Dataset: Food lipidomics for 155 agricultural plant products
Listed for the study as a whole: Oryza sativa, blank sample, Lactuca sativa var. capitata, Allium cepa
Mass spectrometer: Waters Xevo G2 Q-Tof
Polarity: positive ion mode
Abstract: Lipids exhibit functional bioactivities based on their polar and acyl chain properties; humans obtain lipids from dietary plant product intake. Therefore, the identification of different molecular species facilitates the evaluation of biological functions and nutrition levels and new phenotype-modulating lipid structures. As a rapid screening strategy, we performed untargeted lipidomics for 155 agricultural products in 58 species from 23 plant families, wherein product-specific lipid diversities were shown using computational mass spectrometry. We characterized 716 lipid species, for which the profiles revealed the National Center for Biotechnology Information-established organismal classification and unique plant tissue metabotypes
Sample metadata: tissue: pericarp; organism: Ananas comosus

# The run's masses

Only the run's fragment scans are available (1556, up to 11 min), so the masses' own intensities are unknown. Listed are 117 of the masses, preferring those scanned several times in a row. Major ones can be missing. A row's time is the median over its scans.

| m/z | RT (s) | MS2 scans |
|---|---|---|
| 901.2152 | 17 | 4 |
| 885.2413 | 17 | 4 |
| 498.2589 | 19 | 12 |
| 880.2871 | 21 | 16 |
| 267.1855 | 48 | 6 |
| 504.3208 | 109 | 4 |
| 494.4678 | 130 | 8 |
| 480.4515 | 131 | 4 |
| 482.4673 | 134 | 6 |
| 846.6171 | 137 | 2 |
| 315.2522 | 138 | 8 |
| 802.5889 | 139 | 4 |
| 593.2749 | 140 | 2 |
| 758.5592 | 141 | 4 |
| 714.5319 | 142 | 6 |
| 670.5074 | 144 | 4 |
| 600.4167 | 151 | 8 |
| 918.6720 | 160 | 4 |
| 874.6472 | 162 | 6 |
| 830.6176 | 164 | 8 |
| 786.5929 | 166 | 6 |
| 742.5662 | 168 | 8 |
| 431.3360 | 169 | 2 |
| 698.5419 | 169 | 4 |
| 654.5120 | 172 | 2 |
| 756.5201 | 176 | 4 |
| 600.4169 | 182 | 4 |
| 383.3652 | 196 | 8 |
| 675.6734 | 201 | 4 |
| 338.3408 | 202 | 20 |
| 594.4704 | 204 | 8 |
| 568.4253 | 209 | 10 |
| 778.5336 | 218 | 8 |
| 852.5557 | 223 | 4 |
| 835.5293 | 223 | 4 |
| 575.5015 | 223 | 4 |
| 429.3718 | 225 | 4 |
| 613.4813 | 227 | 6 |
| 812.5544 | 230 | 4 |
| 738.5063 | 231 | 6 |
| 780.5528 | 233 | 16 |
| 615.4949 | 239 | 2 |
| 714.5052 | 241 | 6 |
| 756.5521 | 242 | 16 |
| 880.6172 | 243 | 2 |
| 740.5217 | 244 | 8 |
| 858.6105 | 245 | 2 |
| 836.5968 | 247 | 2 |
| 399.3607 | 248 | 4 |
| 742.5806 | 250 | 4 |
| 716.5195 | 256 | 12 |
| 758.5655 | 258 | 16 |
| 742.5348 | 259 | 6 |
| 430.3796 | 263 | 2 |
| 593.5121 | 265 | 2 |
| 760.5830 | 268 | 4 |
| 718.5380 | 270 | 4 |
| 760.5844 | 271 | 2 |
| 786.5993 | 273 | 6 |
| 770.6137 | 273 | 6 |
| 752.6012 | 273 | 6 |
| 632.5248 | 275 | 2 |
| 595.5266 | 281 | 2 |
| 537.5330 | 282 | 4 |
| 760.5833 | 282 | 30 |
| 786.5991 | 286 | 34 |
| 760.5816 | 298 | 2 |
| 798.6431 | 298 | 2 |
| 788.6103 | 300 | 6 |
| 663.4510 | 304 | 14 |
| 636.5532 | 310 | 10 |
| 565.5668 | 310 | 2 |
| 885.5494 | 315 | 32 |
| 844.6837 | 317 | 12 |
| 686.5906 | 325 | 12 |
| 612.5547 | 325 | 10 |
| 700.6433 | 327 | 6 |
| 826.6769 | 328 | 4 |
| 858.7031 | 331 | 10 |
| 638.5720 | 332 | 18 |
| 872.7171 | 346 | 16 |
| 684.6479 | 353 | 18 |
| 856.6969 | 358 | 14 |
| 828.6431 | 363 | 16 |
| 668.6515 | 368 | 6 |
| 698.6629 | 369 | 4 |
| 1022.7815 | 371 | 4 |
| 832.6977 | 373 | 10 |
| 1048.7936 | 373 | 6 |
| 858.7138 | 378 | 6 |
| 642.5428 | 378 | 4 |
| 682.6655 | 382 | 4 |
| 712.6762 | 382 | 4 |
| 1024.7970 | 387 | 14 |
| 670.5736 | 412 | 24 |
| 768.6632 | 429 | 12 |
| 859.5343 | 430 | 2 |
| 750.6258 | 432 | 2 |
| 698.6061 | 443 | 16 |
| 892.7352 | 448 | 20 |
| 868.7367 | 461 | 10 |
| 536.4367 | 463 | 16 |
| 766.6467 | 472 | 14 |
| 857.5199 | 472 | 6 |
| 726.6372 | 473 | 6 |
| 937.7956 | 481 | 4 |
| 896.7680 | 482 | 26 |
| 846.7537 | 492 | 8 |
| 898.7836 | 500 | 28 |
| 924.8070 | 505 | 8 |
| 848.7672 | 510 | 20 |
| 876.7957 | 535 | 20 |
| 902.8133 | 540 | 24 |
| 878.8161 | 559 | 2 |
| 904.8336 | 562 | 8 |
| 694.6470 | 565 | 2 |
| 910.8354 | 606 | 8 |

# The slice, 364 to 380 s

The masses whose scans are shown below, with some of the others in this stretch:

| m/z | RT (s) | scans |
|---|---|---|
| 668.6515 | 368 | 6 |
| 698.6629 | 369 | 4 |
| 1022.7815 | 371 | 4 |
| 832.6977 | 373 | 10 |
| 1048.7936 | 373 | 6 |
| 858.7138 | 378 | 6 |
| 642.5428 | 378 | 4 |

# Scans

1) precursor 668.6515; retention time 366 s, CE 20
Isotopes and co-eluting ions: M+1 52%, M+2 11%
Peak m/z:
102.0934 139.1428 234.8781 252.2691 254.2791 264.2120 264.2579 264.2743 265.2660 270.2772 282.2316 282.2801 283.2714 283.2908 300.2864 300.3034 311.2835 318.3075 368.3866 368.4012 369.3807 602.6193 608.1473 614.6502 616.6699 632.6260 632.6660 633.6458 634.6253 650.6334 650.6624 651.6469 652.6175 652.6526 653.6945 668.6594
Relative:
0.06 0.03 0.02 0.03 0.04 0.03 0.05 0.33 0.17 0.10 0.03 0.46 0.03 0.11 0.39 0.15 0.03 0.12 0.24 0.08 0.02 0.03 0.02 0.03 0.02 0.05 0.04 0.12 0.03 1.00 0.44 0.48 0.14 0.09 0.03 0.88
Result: Ion formula C42H86NO4+; adduct and structure open. This scan alone may not settle the call.

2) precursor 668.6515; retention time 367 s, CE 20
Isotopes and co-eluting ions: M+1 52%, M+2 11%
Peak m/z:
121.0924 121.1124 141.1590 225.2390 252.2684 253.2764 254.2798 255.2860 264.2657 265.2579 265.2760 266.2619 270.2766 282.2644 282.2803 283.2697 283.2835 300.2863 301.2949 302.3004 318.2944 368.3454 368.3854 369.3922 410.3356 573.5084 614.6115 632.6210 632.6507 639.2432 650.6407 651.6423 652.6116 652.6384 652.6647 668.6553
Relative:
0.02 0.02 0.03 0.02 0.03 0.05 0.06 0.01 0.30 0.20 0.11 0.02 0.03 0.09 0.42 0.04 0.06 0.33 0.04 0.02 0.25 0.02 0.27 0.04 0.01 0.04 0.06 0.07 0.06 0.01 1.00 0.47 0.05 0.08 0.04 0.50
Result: A weak lead: Cer 42:0;O3, C42H85NO4, [M+H]+.

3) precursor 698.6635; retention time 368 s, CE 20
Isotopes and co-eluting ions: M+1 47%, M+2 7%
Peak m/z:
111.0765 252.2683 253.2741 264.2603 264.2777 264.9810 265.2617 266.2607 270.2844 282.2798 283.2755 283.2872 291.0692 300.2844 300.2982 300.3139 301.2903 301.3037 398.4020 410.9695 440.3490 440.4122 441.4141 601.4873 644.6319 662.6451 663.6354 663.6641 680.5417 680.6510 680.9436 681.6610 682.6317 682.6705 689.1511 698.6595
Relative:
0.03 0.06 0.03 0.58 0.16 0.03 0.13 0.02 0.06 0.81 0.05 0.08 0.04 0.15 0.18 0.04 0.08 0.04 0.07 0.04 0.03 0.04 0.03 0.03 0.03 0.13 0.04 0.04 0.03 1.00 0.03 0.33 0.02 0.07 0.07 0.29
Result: A weak lead: Cer 43:0;O4, C43H87NO5, [M+H]+.
Peaks:
  252.2683 C17H34N+
  282.2798 C18H36NO+
  301.2903 C22H37+
  398.4020 C25H52NO2+
  440.4122 C27H54NO3+
  662.6451 C43H84NO3+ (loss of 2 H2O)
  680.6510 C43H86NO4+ (loss of H2O)
  698.6595 C43H88NO5+ (precursor)

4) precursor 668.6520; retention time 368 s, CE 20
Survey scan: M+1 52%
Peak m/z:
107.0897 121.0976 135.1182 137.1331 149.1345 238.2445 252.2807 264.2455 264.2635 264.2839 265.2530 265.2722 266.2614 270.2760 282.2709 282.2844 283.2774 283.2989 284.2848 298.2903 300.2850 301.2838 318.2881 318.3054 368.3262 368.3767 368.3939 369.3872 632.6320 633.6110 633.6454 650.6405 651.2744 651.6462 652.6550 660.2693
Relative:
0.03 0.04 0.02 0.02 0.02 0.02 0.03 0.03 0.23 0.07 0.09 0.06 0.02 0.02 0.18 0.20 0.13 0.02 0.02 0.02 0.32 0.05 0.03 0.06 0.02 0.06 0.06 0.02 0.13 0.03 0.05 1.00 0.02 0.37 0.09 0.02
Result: Ion formula C42H86NO4+; adduct and structure open. This scan alone may not settle the call.

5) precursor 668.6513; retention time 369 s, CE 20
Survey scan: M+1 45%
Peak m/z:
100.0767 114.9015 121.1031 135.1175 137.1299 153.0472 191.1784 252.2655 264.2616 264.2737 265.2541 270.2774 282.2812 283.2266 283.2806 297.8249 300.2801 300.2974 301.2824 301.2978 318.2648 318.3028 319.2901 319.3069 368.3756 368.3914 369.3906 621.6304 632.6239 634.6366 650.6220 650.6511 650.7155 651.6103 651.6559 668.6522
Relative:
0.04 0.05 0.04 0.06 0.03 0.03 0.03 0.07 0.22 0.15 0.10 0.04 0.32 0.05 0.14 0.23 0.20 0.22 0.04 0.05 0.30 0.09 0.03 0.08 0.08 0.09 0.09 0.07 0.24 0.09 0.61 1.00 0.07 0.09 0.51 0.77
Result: Best ion formula, uncertain: C42H86NO4+.

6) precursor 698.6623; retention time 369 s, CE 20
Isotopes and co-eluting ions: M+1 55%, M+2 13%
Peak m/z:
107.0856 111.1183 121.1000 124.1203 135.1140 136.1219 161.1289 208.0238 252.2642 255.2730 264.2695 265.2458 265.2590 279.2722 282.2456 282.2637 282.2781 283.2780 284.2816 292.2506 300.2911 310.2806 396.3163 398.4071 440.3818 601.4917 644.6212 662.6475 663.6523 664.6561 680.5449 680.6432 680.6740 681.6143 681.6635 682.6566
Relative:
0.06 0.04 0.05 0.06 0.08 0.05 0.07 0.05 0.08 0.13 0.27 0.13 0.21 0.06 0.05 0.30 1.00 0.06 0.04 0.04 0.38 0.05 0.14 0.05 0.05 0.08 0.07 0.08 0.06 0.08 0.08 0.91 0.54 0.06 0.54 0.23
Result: A weak lead: Cer 43:0;O4, C43H87NO5, [M+H]+.

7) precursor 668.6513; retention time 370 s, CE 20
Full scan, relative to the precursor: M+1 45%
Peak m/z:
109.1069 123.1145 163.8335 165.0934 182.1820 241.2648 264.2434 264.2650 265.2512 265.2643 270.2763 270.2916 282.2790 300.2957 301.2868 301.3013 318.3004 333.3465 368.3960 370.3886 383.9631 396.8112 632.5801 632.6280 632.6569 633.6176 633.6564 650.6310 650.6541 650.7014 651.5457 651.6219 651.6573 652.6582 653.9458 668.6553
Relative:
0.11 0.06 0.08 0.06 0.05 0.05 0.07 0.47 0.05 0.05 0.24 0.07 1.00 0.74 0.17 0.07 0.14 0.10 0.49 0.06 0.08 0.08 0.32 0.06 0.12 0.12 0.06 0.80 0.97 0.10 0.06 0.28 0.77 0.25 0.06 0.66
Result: Ion formula C42H86NO4+; adduct and structure open. This scan alone may not settle the call.

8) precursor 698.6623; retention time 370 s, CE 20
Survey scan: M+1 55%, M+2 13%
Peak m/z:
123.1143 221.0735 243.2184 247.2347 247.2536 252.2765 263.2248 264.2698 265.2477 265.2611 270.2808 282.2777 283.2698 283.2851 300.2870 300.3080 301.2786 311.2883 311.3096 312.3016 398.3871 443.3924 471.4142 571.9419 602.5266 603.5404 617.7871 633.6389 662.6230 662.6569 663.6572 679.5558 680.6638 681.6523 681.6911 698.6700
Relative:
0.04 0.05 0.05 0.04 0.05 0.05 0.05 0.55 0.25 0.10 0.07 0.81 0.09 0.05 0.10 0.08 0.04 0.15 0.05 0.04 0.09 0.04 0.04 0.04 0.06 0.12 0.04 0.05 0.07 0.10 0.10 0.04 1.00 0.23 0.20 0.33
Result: Best ion formula, uncertain: C43H88NO5+. Much of the strong signal is not assigned to this ion.

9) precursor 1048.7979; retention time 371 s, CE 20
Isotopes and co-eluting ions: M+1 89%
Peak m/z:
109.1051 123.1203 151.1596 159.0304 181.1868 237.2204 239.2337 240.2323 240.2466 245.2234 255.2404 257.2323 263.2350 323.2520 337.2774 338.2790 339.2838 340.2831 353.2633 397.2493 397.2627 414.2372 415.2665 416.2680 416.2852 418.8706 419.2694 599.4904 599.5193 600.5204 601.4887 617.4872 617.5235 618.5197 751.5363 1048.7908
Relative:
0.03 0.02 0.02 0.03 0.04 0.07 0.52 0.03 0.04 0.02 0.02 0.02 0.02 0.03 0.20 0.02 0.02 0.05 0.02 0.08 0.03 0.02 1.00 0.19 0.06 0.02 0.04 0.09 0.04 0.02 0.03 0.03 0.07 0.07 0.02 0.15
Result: Tentatively CCCCCC=CCC=CCCCCCCCC(=O)OCC(COC1OC(C(=O)O)C(O)C(O)C1OC(=O)CCCCCCCCCCCCCCC)OC(=O)CCCCCCCC=CCC=CCCCCC or a related isomer (C61H106O12, [M+NH4]+).
Peaks:
  237.2204 C16H29O+
  337.2774 C24H35N+•
  340.2831 C20H38NO3+
  415.2665 C22H39O7+
  599.4904 C35H67O7+
  1048.7908 C61H110NO12+ (precursor)

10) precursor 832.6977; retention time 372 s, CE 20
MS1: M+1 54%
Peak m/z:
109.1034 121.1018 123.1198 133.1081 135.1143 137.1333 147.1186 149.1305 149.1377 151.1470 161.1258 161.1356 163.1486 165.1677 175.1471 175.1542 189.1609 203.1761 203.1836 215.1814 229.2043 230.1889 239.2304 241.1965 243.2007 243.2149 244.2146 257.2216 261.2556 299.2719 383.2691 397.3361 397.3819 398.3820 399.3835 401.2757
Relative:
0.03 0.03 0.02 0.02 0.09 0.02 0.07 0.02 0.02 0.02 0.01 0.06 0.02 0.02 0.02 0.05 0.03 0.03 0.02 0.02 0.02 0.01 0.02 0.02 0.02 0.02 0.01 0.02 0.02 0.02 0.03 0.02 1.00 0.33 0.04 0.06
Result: Sitoindoside I, CCCCCCCCCCCCCCCC(=O)OCC1OC(OC2CCC3(C)C(=CCC4C3CCC3(C)C(C(C)CCC(CC)C(C)C)CCC43)C2)C(O)C(O)C1O or a close isomer (C51H90O7, [M+NH4]+). Likely class: Steroids and steroid derivatives. This scan alone may not settle the call.
Peaks:
  397.3819 C29H49+

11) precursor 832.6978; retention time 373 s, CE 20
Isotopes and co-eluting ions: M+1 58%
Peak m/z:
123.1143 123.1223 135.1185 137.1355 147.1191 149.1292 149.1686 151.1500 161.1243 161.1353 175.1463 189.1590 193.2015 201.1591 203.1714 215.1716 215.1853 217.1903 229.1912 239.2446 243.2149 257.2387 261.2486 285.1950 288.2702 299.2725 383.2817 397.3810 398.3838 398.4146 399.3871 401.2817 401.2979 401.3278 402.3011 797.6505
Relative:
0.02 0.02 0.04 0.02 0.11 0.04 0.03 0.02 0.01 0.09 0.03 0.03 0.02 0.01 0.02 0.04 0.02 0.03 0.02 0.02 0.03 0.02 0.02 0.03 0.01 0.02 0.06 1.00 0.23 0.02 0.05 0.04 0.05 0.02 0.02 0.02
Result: Sitoindoside I, CCCCCCCCCCCCCCCC(=O)OCC1OC(OC2CCC3(C)C(=CCC4C3CCC3(C)C(C(C)CCC(CC)C(C)C)CCC43)C2)C(O)C(O)C1O or a close isomer (C51H90O7, [M+NH4]+). Likely class: Steroids and steroid derivatives. This scan alone may not settle the call.
Ranked candidates for C51H90O7 [M+NH4]+:
  Sitoindoside I, CCCCCCCCCCCCCCCC(=O)OCC1OC(OC2CCC3(C)C(=CCC4C3CCC3(C)C(C(C)CCC(CC)C(C)C)CCC43)C2)C(O)C(O)C1O: 0.26
  not listed: 0.74
Peaks:
  397.3810 C29H49+
  401.2817 C29H37O+

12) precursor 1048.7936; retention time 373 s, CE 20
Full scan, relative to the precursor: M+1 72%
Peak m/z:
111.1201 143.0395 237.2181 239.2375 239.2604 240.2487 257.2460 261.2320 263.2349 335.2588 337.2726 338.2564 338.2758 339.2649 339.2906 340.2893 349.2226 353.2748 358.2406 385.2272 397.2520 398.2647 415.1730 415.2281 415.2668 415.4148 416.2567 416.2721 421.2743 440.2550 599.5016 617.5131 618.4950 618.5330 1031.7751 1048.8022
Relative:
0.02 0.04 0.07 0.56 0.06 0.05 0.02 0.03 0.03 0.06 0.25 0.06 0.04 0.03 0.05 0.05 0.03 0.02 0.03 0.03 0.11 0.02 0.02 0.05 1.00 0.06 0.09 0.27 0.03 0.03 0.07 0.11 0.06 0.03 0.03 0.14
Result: Tentatively CCCCCC=CCC=CCCCCCCCC(=O)OCC(COC1OC(C(=O)O)C(O)C(O)C1OC(=O)CCCCCCCCCCCCCCC)OC(=O)CCCCCCCC=CCC=CCCCCC or a related isomer (C61H106O12, [M+NH4]+).
Peaks:
  239.2375 C16H31O+
  335.2588 C21H35O3+
  337.2726 C21H37O3+
  339.2906 C21H39O3+
  397.2520 C29H33O+
  415.2281 C28H31O3+
  415.2668 C22H39O7+
  415.4148 C26H55O3+
  416.2567 C28H34NO2+
  599.5016 C39H67O4+
  617.5131 C39H69O5+
  618.4950 C34H68NO8+
  1048.8022 C61H110NO12+ (precursor)

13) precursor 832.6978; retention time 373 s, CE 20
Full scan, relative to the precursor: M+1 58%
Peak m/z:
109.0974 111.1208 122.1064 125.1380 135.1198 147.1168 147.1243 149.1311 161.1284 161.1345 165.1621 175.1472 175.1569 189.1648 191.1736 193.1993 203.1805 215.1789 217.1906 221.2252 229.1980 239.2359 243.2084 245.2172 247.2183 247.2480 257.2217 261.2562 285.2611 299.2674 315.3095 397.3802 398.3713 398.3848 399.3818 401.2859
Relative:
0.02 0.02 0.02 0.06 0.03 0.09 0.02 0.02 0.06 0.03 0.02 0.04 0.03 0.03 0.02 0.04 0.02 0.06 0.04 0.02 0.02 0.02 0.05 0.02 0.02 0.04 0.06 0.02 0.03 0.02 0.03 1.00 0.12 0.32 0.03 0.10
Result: Tentatively Sitoindoside I, CCCCCCCCCCCCCCCC(=O)OCC1OC(OC2CCC3(C)C(=CCC4C3CCC3(C)C(C(C)CCC(CC)C(C)C)CCC43)C2)C(O)C(O)C1O or a related isomer (C51H90O7, [M+NH4]+). Likely class: Steroids and steroid derivatives. This scan alone may not settle the call.
Peaks:
  147.1168 C11H15+
  215.1789 C16H23+
  397.3802 C29H49+
  401.2859 C29H37O+

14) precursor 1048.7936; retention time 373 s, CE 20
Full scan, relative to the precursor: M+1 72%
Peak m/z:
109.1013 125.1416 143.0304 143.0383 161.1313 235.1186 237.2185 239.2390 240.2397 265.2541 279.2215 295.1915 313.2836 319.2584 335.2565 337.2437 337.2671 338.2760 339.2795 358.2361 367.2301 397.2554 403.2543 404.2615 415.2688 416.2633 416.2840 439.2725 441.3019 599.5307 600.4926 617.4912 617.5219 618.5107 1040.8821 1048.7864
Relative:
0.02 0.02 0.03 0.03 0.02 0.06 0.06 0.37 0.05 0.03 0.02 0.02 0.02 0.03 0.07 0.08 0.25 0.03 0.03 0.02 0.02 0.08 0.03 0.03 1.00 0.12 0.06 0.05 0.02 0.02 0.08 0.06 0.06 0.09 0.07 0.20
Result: Likely formula C61H106O12 ([M+NH4]+, ion C61H110NO12+). This scan alone may not settle the call.
Ranked candidates for C61H106O12 [M+NH4]+:
  CCCCCC=CCC=CCCCCCCCC(=O)OCC(COC1OC(C(=O)O)C(O)C(O)C1OC(=O)CCCCCCCC=CCC=CCCCCC)OC(=O)CCCCCCCCCCCCCCC: 0.12
  CCCCCC=CCC=CCCCCCCCC(=O)OCC(COC1OC(C(=O)O)C(O)C(O)C1OC(=O)CCCCCCCCCCCCCCC)OC(=O)CCCCCCCC=CCC=CCCCCC: 0.05
  not listed: 0.83
Peaks:
  235.1186 C10H19O6+
  335.2565 C21H35O3+
  397.2554 C29H33O+
  415.2688 C22H39O7+
  416.2633 C21H38NO7+
  618.5107 C38H68NO5+

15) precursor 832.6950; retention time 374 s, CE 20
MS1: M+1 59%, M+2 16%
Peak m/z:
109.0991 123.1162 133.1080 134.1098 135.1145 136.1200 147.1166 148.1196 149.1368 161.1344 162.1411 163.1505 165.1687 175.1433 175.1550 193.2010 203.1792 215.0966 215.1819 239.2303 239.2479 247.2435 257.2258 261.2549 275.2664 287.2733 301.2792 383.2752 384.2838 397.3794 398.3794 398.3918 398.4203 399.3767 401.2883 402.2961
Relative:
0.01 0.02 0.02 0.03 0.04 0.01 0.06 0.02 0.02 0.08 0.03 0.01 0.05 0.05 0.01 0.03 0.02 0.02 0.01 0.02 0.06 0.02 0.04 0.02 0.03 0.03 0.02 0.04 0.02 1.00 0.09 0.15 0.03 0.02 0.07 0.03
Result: Ion formula C51H94NO7+; adduct and structure open. This scan alone may not settle the call.

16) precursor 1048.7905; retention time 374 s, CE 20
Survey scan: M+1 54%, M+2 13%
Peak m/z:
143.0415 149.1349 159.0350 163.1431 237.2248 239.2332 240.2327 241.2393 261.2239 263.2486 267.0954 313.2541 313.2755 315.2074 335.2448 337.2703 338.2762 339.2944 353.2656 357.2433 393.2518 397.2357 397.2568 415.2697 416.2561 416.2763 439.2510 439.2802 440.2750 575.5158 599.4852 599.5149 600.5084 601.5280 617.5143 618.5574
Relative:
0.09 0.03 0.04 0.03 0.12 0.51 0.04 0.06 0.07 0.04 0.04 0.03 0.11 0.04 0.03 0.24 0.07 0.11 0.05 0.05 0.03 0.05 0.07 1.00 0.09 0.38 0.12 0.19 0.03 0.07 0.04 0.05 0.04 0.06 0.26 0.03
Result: Tentatively CCCCCC=CCC=CCCCCCCCC(=O)OCC(COC1OC(C(=O)O)C(O)C(O)C1OC(=O)CCCCCCCCCCCCCCC)OC(=O)CCCCCCCC=CCC=CCCCCC or a related isomer (C61H106O12, [M+NH4]+).
Peaks:
  313.2755 C19H37O3+
  339.2944 C24H37N+•
  357.2433 C23H33O3+
  397.2357 C25H33O4+
  397.2568 C22H37O6+
  415.2697 C22H39O7+
  599.4852 C35H67O7+
  617.5143 C39H69O5+

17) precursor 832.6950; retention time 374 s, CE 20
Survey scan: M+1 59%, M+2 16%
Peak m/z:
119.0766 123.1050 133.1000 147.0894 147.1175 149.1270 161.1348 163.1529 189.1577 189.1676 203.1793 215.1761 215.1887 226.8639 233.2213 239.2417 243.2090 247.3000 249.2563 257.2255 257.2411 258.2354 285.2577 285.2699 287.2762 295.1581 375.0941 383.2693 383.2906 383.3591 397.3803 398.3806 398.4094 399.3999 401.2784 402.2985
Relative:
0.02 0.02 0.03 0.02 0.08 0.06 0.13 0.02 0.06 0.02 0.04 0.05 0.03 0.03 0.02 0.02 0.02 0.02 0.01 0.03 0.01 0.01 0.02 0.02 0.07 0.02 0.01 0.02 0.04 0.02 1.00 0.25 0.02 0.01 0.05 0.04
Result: Best ion formula, uncertain: C51H94NO7+. Likely class: Steroids and steroid derivatives.
Peaks:
  147.1175 C11H15+
  397.3803 C29H49+
  398.3806 C28H48N+
  402.2985 C25H40NO3+

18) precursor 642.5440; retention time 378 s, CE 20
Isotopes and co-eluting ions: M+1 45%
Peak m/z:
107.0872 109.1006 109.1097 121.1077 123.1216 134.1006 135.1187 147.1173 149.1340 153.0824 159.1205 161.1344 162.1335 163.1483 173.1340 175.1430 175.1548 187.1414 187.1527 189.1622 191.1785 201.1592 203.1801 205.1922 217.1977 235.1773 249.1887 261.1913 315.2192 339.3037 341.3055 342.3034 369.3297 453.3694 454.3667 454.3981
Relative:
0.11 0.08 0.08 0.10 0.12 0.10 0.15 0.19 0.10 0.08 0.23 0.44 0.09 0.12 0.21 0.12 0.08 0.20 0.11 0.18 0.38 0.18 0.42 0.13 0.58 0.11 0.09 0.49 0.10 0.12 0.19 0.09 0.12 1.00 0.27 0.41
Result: Best ion formula, uncertain: C41H72NO4+.

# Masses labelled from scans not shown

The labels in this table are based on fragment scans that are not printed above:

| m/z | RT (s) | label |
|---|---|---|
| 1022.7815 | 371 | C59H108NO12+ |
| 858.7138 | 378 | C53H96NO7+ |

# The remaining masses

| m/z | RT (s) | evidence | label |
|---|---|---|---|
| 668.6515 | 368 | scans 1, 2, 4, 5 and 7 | tentatively Cer 42:0;O3, C42H85NO4 [M+H]+ |
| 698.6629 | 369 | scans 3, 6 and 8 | tentatively Cer 43:0;O4, C43H87NO5 [M+H]+ |
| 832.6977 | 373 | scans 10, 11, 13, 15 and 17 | likely Sitoindoside I or an isomer, C51H90O7 [M+NH4]+ |
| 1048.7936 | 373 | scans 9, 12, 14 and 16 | tentatively CCCCCC=CCC=CCCCCCCCC(=O)OCC(COC1OC(C(=O)O)C(O)C(O)C1OC(=O)CCCCCCCCCCCCCCC)OC(=O)CCCCCCCC=CCC=CCCCCC or an isomer, C61H106O12 [M+NH4]+ |
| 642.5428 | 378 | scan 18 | tentatively C41H72NO4+ |